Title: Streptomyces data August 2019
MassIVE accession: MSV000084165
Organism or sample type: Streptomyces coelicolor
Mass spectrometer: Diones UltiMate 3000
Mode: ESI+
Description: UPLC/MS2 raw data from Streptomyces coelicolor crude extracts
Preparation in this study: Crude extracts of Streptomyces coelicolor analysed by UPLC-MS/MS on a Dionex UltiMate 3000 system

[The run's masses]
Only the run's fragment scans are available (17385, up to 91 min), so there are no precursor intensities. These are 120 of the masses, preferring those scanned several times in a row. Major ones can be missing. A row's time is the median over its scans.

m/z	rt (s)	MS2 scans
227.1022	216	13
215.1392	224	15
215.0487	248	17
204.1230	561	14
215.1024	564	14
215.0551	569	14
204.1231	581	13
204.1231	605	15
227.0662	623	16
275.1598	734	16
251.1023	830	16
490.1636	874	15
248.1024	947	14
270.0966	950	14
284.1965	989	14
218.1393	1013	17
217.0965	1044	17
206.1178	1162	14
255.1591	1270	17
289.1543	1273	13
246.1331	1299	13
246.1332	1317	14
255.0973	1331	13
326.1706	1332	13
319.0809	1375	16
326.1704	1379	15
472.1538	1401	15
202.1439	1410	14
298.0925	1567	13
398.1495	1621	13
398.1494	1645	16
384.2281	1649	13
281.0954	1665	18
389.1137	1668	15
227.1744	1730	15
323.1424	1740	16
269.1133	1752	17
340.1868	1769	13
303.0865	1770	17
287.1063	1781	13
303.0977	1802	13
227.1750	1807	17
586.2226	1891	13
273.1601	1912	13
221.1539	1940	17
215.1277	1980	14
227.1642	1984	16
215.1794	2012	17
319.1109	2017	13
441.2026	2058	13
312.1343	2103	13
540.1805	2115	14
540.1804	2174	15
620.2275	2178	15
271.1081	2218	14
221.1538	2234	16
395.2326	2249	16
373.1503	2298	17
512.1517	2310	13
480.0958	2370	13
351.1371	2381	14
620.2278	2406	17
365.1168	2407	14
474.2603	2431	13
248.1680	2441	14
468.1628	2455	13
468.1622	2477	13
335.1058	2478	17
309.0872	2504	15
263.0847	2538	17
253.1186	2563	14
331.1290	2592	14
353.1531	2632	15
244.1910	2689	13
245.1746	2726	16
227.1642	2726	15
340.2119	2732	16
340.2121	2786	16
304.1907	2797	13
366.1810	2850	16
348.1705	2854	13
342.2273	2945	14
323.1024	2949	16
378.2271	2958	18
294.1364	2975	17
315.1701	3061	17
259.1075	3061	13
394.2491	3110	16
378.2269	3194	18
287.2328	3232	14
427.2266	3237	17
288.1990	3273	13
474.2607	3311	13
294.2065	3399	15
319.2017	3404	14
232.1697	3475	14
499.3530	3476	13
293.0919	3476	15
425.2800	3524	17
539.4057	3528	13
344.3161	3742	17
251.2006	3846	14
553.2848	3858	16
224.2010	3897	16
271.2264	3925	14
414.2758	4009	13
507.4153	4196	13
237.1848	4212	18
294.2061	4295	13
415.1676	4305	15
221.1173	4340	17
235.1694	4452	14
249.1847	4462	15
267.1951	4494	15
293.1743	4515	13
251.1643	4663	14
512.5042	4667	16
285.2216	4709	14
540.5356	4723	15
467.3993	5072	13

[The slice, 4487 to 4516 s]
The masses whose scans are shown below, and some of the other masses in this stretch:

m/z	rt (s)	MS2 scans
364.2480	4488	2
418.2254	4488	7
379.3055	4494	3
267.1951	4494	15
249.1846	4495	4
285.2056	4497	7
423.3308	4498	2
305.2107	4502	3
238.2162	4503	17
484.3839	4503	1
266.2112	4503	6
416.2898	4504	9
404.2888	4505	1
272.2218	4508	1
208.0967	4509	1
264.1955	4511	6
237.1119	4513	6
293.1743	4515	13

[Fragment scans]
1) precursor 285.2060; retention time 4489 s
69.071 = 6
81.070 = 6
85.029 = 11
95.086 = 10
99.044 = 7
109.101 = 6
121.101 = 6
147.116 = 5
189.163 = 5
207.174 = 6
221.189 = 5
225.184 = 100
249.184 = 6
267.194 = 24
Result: Ion C16H29O4+, likely [M+H]+ of C16H28O4; structure open.
Ranked candidates for C16H28O4 [M+H]+: CCCCCCCCCCCC(=O)CC(=O)CC(=O)O (in silico) 0.13; 13,15-dioxohexadecanoic acid, CC(=O)CC(=O)CCCCCCCCCCCC(=O)O 0.04; none of these 0.83
Fragment ions: 69.071 C5H9+; 81.070 C6H9+; 85.029 C4H5O2+; 95.086 C7H11+; 99.044 C5H7O2+; 109.101 C8H13+; 121.101 C9H13+; 147.116 C11H15+; 189.163 C14H21+; 207.174 C14H23O+; 221.189 C15H25O+; 225.184 C14H25O2+; 249.184 C16H25O2+; 267.194 C16H27O3+

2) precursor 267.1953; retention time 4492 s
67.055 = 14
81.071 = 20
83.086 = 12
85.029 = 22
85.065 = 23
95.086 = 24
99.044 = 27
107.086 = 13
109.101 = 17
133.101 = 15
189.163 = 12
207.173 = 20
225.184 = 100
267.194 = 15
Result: Appears at about the same time as scan 1, and the two masses fit one molecule, C16H28O4, as [M+H]+ there and [M+H-H2O]+ here. That would make the ion C16H27O3+.
Fragment ions: 67.055 C5H7+; 81.071 C6H9+; 83.086 C6H11+; 85.029 C4H5O2+; 85.065 C5H9O+; 95.086 C7H11+; 99.044 C5H7O2+; 107.086 C8H11+; 109.101 C8H13+; 133.101 C10H13+; 189.163 C14H21+; 207.173 C14H23O+; 225.184 C14H25O2+; 267.194 precursor

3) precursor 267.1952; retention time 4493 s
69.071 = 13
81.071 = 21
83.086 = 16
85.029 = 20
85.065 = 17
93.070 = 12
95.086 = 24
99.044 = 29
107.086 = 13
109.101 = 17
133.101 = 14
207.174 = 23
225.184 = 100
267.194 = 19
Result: Appears at about the same time as scan 1, and together they fit one molecule, C16H28O4, as [M+H]+ there and [M+H-H2O]+ here. That would make the ion C16H27O3+.
Fragment ions: 69.071 C5H9+; 81.071 C6H9+; 83.086 C6H11+; 85.029 C4H5O2+; 85.065 C5H9O+; 93.070 C7H9+; 95.086 C7H11+; 99.044 C5H7O2+; 107.086 C8H11+; 109.101 C8H13+; 133.101 C10H13+; 207.174 C14H23O+; 225.184 C14H25O2+; 267.194 precursor

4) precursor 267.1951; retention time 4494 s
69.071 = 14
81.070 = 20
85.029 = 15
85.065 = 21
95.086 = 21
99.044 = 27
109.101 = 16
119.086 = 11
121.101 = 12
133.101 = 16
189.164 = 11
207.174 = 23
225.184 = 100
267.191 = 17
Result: Appears at about the same time as scan 1, and the two masses fit one molecule, C16H28O4, as [M+H]+ there and [M+H-H2O]+ here. So this ion is probably C16H27O3+.
Fragment ions: 69.071 C5H9+; 81.070 C6H9+; 85.029 C4H5O2+; 85.065 C5H9O+; 95.086 C7H11+; 99.044 C5H7O2+; 109.101 C8H13+; 119.086 C9H11+; 121.101 C9H13+; 133.101 C10H13+; 189.164 C14H21+; 207.174 C14H23O+; 225.184 C14H25O2+

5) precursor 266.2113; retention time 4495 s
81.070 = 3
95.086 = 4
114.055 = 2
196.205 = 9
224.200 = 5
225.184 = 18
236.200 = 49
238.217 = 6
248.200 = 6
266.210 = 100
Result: The ion is C16H28NO2+.
Fragment ions: 81.070 C6H9+; 95.086 C7H11+; 114.055 C5H8NO2+; 196.205 C13H26N+; 224.200 C14H26NO+; 225.184 C14H25O2+; 236.200 C15H26NO+; 238.217 C15H28NO+; 248.200 C16H26NO+; 266.210 precursor

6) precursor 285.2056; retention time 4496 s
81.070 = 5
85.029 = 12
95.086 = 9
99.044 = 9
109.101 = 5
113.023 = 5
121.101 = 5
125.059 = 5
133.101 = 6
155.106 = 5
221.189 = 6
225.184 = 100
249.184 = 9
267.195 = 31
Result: Ion C16H29O4+, likely [M+H]+ of C16H28O4; structure open.
Ranked candidates for C16H28O4 [M+H]+: CCCCCCCCCCCC(=O)CC(=O)CC(=O)O (in silico) 0.13; 13,15-dioxohexadecanoic acid, CC(=O)CC(=O)CCCCCCCCCCCC(=O)O 0.04; none of these 0.83
Fragment ions: 81.070 C6H9+; 85.029 C4H5O2+; 95.086 C7H11+; 99.044 C5H7O2+; 109.101 C8H13+; 113.023 C5H5O3+; 121.101 C9H13+; 125.059 C7H9O2+; 133.101 C10H13+; 155.106 C9H15O2+; 221.189 C15H25O+; 225.184 C14H25O2+; 249.184 C16H25O2+; 267.195 C16H27O3+

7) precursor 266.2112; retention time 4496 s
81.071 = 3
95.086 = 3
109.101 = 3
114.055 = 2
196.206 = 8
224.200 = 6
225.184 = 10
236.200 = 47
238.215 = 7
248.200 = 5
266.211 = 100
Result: The ion is C16H28NO2+.
Fragment ions: 81.071 C6H9+; 95.086 C7H11+; 109.101 C8H13+; 114.055 C5H8NO2+; 196.206 C13H26N+; 224.200 C14H26NO+; 225.184 C14H25O2+; 236.200 C15H26NO+; 238.215 C15H28NO+; 248.200 C16H26NO+; 266.211 precursor

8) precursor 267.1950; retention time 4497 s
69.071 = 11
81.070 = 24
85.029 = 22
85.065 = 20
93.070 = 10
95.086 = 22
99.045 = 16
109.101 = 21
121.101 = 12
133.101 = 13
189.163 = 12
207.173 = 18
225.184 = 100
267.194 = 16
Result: Elutes with scan 1, and together they fit one molecule, C16H28O4, as [M+H]+ there and [M+H-H2O]+ here. That would make the ion C16H27O3+.
Fragment ions: 69.071 C5H9+; 81.070 C6H9+; 85.029 C4H5O2+; 85.065 C5H9O+; 93.070 C7H9+; 95.086 C7H11+; 99.045 C5H7O2+; 109.101 C8H13+; 121.101 C9H13+; 133.101 C10H13+; 189.163 C14H21+; 207.173 C14H23O+; 225.184 C14H25O2+; 267.194 precursor

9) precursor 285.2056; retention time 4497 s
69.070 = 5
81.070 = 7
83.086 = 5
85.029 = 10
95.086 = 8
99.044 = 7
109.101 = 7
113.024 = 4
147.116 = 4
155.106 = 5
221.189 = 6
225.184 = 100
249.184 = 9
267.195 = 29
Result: Ion C16H29O4+, likely [M+H]+ of C16H28O4; structure open.
Ranked candidates for C16H28O4 [M+H]+: CCCCCCCCCCCC(=O)CC(=O)CC(=O)O (in silico) 0.13; 13,15-dioxohexadecanoic acid, CC(=O)CC(=O)CCCCCCCCCCCC(=O)O 0.04; none of these 0.83
Fragment ions: 69.070 C5H9+; 81.070 C6H9+; 83.086 C6H11+; 85.029 C4H5O2+; 95.086 C7H11+; 99.044 C5H7O2+; 109.101 C8H13+; 113.024 C5H5O3+; 147.116 C11H15+; 155.106 C9H15O2+; 221.189 C15H25O+; 225.184 C14H25O2+; 249.184 C16H25O2+; 267.195 C16H27O3+

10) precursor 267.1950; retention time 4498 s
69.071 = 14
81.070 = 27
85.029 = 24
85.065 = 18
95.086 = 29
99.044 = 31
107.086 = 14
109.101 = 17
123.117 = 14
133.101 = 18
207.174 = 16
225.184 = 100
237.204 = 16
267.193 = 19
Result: Appears at about the same time as scan 1, and together they fit one molecule, C16H28O4, as [M+H]+ there and [M+H-H2O]+ here. That would make the ion C16H27O3+.
Fragment ions: 69.071 C5H9+; 81.070 C6H9+; 85.029 C4H5O2+; 85.065 C5H9O+; 95.086 C7H11+; 99.044 C5H7O2+; 107.086 C8H11+; 109.101 C8H13+; 123.117 C9H15+; 133.101 C10H13+; 207.174 C14H23O+; 225.184 C14H25O2+; 267.193 precursor

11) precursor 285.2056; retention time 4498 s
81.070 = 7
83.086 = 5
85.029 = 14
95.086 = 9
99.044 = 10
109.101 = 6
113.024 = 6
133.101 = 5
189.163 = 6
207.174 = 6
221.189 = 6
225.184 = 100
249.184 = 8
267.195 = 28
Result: Ion C16H29O4+, likely [M+H]+ of C16H28O4; structure open.
Ranked candidates for C16H28O4 [M+H]+: CCCCCCCCCCCC(=O)CC(=O)CC(=O)O (in silico) 0.13; 13,15-dioxohexadecanoic acid, CC(=O)CC(=O)CCCCCCCCCCCC(=O)O 0.04; none of these 0.83
Fragment ions: 81.070 C6H9+; 83.086 C6H11+; 85.029 C4H5O2+; 95.086 C7H11+; 99.044 C5H7O2+; 109.101 C8H13+; 113.024 C5H5O3+; 133.101 C10H13+; 189.163 C14H21+; 207.174 C14H23O+; 221.189 C15H25O+; 225.184 C14H25O2+; 249.184 C16H25O2+; 267.195 C16H27O3+

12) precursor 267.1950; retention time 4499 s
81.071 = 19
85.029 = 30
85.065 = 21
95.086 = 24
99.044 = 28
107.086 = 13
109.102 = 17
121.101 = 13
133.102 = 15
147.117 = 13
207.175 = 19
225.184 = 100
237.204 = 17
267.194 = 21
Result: Elutes with scan 1, and together they fit one molecule, C16H28O4, as [M+H]+ there and [M+H-H2O]+ here. The ion is then C16H27O3+.
Fragment ions: 81.071 C6H9+; 85.029 C4H5O2+; 85.065 C5H9O+; 95.086 C7H11+; 99.044 C5H7O2+; 107.086 C8H11+; 109.102 C8H13+; 121.101 C9H13+; 133.102 C10H13+; 147.117 C11H15+; 207.175 C14H23O+; 225.184 C14H25O2+; 267.194 precursor

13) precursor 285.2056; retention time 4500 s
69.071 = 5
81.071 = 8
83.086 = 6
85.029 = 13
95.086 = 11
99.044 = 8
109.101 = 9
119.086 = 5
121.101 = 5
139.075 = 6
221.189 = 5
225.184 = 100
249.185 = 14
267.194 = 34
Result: Ion C16H29O4+, likely [M+H]+ of C16H28O4; structure open.
Ranked candidates for C16H28O4 [M+H]+: CCCCCCCCCCCC(=O)CC(=O)CC(=O)O (in silico) 0.13; 13,15-dioxohexadecanoic acid, CC(=O)CC(=O)CCCCCCCCCCCC(=O)O 0.04; none of these 0.83
Fragment ions: 69.071 C5H9+; 81.071 C6H9+; 83.086 C6H11+; 85.029 C4H5O2+; 95.086 C7H11+; 99.044 C5H7O2+; 109.101 C8H13+; 119.086 C9H11+; 121.101 C9H13+; 139.075 C8H11O2+; 221.189 C15H25O+; 225.184 C14H25O2+; 249.185 C16H25O2+; 267.194 C16H27O3+

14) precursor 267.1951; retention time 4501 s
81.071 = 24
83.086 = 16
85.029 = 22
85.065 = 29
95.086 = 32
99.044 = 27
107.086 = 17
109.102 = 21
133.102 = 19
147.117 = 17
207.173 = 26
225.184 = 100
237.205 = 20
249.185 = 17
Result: Comes out with scan 1, and the two masses fit one molecule, C16H28O4, as [M+H]+ there and [M+H-H2O]+ here. So this ion is probably C16H27O3+.
Fragment ions: 81.071 C6H9+; 83.086 C6H11+; 85.029 C4H5O2+; 85.065 C5H9O+; 95.086 C7H11+; 99.044 C5H7O2+; 107.086 C8H11+; 109.102 C8H13+; 133.102 C10H13+; 147.117 C11H15+; 207.173 C14H23O+; 225.184 C14H25O2+; 249.185 C16H25O2+

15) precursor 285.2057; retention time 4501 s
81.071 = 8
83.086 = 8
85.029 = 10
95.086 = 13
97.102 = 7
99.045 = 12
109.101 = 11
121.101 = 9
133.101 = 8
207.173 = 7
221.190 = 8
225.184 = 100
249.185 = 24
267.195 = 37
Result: Ion C16H29O4+, likely [M+H]+ of C16H28O4; structure open.
Ranked candidates for C16H28O4 [M+H]+: CCCCCCCCCCCC(=O)CC(=O)CC(=O)O (in silico) 0.13; 13,15-dioxohexadecanoic acid, CC(=O)CC(=O)CCCCCCCCCCCC(=O)O 0.04; none of these 0.83
Fragment ions: 81.071 C6H9+; 83.086 C6H11+; 85.029 C4H5O2+; 95.086 C7H11+; 97.102 C7H13+; 99.045 C5H7O2+; 109.101 C8H13+; 121.101 C9H13+; 133.101 C10H13+; 207.173 C14H23O+; 221.190 C15H25O+; 225.184 C14H25O2+; 249.185 C16H25O2+; 267.195 C16H27O3+

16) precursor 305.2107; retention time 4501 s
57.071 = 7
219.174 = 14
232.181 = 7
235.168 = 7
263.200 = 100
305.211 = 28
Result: The ion is C19H29O3+.
Ranked candidates for C19H30O4 [M+H-H2O]+: CCOC(=O)CC(O)c1cc(C(C)(C)C)c(O)c(C(C)(C)C)c1 (in silico) 0.13; none of these 0.87
Fragment ions: 57.071 C4H9+; 219.174 C15H23O+; 235.168 C15H23O2+; 263.200 C17H27O2+; 305.211 precursor

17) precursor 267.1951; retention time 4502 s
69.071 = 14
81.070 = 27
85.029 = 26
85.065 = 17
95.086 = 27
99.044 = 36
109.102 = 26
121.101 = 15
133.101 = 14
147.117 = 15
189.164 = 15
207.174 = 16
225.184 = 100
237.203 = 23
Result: This mass peaks at the same time as that of scan 1, and together they fit one molecule, C16H28O4, as [M+H]+ there and [M+H-H2O]+ here. So this ion is probably C16H27O3+.
Fragment ions: 69.071 C5H9+; 81.070 C6H9+; 85.029 C4H5O2+; 85.065 C5H9O+; 95.086 C7H11+; 99.044 C5H7O2+; 109.102 C8H13+; 121.101 C9H13+; 133.101 C10H13+; 147.117 C11H15+; 189.164 C14H21+; 207.174 C14H23O+; 225.184 C14H25O2+

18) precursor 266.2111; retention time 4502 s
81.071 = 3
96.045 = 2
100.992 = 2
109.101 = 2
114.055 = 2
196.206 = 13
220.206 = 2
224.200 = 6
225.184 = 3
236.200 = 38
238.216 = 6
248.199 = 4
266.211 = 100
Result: The ion is C16H28NO2+.
Fragment ions: 81.071 C6H9+; 96.045 C5H6NO+; 109.101 C8H13+; 114.055 C5H8NO2+; 196.206 C13H26N+; 220.206 C15H26N+; 224.200 C14H26NO+; 225.184 C14H25O2+; 236.200 C15H26NO+; 238.216 C15H28NO+; 248.199 C16H26NO+; 266.211 precursor

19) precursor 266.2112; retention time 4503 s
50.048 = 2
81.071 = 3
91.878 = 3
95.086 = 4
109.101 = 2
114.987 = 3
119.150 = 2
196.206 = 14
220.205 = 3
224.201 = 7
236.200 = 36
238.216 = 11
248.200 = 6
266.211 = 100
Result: The ion is C16H28NO2+.
Fragment ions: 81.071 C6H9+; 95.086 C7H11+; 109.101 C8H13+; 196.206 C13H26N+; 220.205 C15H26N+; 224.201 C14H26NO+; 236.200 C15H26NO+; 238.216 C15H28NO+; 248.200 C16H26NO+; 266.211 precursor

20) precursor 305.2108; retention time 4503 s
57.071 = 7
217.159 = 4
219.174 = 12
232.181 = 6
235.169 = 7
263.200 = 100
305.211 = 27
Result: The ion is C19H29O3+.
Ranked candidates for C19H30O4 [M+H-H2O]+: CCOC(=O)CC(O)c1cc(C(C)(C)C)c(O)c(C(C)(C)C)c1 (in silico) 0.13; none of these 0.87
Fragment ions: 57.071 C4H9+; 217.159 C15H21O+; 219.174 C15H23O+; 235.169 C15H23O2+; 263.200 C17H27O2+; 305.211 precursor

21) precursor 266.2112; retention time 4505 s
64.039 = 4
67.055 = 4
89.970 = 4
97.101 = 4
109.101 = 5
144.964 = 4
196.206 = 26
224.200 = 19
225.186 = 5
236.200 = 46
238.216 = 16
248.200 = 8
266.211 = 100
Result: The ion is C16H28NO2+.
Fragment ions: 64.039 CH6NO2+; 67.055 C5H7+; 97.101 C7H13+; 109.101 C8H13+; 196.206 C13H26N+; 224.200 C14H26NO+; 225.186 C14H25O2+; 236.200 C15H26NO+; 238.216 C15H28NO+; 248.200 C16H26NO+; 266.211 precursor

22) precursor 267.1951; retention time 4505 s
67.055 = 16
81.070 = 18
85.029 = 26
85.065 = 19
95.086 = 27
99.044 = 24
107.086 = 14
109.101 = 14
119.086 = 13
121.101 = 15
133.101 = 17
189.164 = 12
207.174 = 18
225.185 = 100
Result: This mass peaks at the same time as that of scan 1, and together they fit one molecule, C16H28O4, as [M+H]+ there and [M+H-H2O]+ here. That would make the ion C16H27O3+.
Fragment ions: 67.055 C5H7+; 81.070 C6H9+; 85.029 C4H5O2+; 85.065 C5H9O+; 95.086 C7H11+; 99.044 C5H7O2+; 107.086 C8H11+; 109.101 C8H13+; 119.086 C9H11+; 121.101 C9H13+; 133.101 C10H13+; 189.164 C14H21+; 207.174 C14H23O+; 225.185 C14H25O2+

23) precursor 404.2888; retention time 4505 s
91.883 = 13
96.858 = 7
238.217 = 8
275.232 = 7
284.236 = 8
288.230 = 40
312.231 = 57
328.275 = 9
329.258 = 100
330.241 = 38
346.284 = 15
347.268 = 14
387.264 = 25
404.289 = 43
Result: Losses from the precursor: NH3 to 387.264, C2H5NO2 to 329.258. Candidate ion formulas, none certain: C23H38N3O3+ 0.68; C21H39N3NaO3+ 0.32. The first would be C23H37N3O3 as [M+H]+. Under C23H38N3O3+: assigned ions: 387.264 C23H35N2O3+, 347.268 C21H35N2O2+, 346.284 C21H36N3O+, 330.241 C21H32NO2+, 329.258 C21H33N2O+, 328.275 C21H34N3+, 312.231 C21H30NO+, 288.230 C19H30NO+, 284.236 C20H30N+, 275.232 C14H31N2O3+, 238.217 C15H28NO+. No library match.

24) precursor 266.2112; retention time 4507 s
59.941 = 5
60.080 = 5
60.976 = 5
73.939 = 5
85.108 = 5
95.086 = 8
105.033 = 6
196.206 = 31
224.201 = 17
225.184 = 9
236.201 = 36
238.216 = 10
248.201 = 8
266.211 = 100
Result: The ion is C16H28NO2+.
Fragment ions: 60.080 C3H10N+; 95.086 C7H11+; 105.033 C7H5O+; 196.206 C13H26N+; 224.201 C14H26NO+; 225.184 C14H25O2+; 236.201 C15H26NO+; 238.216 C15H28NO+; 248.201 C16H26NO+; 266.211 precursor

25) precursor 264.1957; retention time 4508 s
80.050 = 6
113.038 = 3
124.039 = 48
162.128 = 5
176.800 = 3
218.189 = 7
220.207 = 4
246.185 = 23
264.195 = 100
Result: Ion C16H26NO2+, likely [M+H]+ of C16H25NO2; structure open.
Fragment ions: 80.050 C5H6N+; 113.038 C9H5+; 124.039 C6H6NO2+; 162.128 C11H16N+; 218.189 C15H24N+; 220.207 C15H26N+; 246.185 C16H24NO+; 264.195 precursor

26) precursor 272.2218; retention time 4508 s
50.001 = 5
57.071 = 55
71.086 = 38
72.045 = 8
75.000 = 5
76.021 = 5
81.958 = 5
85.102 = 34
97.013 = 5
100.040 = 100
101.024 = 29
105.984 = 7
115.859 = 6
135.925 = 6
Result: Ion C15H30NO3+, likely [M+H]+ of C15H29NO3; structure open. Class: Fatty Acyls.
Ranked candidates for C15H29NO3 [M+H]+: CCCCCCCCCCCOC(=O)CCC(N)=O (in silico) 0.22; 4-oxo-4-(undecylamino)butanoic acid, CCCCCCCCCCCNC(=O)CCC(=O)O 0.10; none of these 0.68
Fragment ions: 57.071 C4H9+; 71.086 C5H11+; 72.045 C3H6NO+; 85.102 C6H13+; 100.040 C4H6NO2+; 101.024 C4H5O3+

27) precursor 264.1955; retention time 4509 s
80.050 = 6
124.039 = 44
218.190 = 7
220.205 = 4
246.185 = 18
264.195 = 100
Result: Ion C16H26NO2+, likely [M+H]+ of C16H25NO2; structure open.
Fragment ions: 80.050 C5H6N+; 124.039 C6H6NO2+; 218.190 C15H24N+; 220.205 C15H26N+; 246.185 C16H24NO+; 264.195 precursor

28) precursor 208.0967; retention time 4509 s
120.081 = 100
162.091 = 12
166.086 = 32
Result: [M+H]+ of C11H13NO3; probably N-acetylphenylalanine, CC(=O)NC(Cc1ccccc1)C(=O)O or a near isomer. Class: Carboxylic acids and derivatives.
Ranked candidates for C11H13NO3 [M+H]+: N-acetylphenylalanine, CC(=O)NC(Cc1ccccc1)C(=O)O 0.46; none of these 0.54
Fragment ions: 120.081 C8H10N+; 162.091 C10H12NO+; 166.086 C9H12NO2+

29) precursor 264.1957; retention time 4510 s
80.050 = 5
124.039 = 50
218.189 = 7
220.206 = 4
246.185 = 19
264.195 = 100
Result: Ion C16H26NO2+, likely [M+H]+ of C16H25NO2; structure open.
Fragment ions: 80.050 C5H6N+; 124.039 C6H6NO2+; 218.189 C15H24N+; 220.206 C15H26N+; 246.185 C16H24NO+; 264.195 precursor

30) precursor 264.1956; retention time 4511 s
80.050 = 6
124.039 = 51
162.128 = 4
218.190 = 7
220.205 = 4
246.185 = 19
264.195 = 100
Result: Ion C16H26NO2+, likely [M+H]+ of C16H25NO2; structure open.
Fragment ions: 80.050 C5H6N+; 124.039 C6H6NO2+; 162.128 C11H16N+; 218.190 C15H24N+; 220.205 C15H26N+; 246.185 C16H24NO+; 264.195 precursor

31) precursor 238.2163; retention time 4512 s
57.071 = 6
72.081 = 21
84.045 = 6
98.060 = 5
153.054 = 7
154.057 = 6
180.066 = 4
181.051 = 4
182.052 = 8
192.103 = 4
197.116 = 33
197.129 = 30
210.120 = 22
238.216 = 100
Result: Tentative composition C15H28NO+.

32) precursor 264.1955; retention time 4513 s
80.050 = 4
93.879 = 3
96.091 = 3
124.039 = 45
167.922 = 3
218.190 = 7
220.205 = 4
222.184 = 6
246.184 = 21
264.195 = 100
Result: Ion C16H26NO2+, likely [M+H]+ of C16H25NO2; structure open.
Fragment ions: 80.050 C5H6N+; 124.039 C6H6NO2+; 218.190 C15H24N+; 220.205 C15H26N+; 222.184 C14H24NO+; 246.184 C16H24NO+; 264.195 precursor

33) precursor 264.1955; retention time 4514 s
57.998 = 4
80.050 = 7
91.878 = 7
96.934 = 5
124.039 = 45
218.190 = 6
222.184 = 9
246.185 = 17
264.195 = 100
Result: Ion C16H26NO2+, likely [M+H]+ of C16H25NO2; structure open.
Fragment ions: 80.050 C5H6N+; 124.039 C6H6NO2+; 218.190 C15H24N+; 222.184 C14H24NO+; 246.185 C16H24NO+; 264.195 precursor

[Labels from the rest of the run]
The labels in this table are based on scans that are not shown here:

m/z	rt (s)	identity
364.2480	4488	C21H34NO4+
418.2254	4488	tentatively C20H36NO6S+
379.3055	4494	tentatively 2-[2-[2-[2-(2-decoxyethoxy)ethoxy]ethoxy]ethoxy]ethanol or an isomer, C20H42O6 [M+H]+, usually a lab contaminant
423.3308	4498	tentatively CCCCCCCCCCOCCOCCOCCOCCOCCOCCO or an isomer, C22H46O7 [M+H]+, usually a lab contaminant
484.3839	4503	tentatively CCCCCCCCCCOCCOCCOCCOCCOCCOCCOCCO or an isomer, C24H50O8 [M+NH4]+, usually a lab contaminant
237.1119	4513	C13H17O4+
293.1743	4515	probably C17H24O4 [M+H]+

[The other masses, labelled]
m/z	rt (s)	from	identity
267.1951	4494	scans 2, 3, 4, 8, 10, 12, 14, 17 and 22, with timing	probably [M+H-H2O]+ of the molecule that gives 285.2056 (C16H28O4)
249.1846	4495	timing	probably [M+H-2H2O]+ of the molecule that gives 285.2056 (C16H28O4)
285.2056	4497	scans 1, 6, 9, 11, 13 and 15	probably C16H28O4 [M+H]+
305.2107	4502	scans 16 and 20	C19H29O3+
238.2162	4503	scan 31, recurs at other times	tentatively C15H28NO+ (perhaps background, or a peak's tail)
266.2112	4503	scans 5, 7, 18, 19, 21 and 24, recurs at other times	C16H28NO2+ (perhaps background, or a peak's tail)
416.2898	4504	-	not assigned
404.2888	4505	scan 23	not assigned
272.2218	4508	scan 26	probably C15H29NO3 [M+H]+
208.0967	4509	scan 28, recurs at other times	likely N-acetylphenylalanine or an isomer, C11H13NO3 [M+H]+ (perhaps background, or a peak's tail)
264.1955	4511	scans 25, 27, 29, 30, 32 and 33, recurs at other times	probably C16H25NO2 [M+H]+ (perhaps background, or a peak's tail)

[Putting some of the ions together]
- At 4497 s, 3 masses probably come from one molecule, C16H28O4: 285.2056 [M+H]+, 267.1951 [M+H-H2O]+ and 249.1846 [M+H-2H2O]+.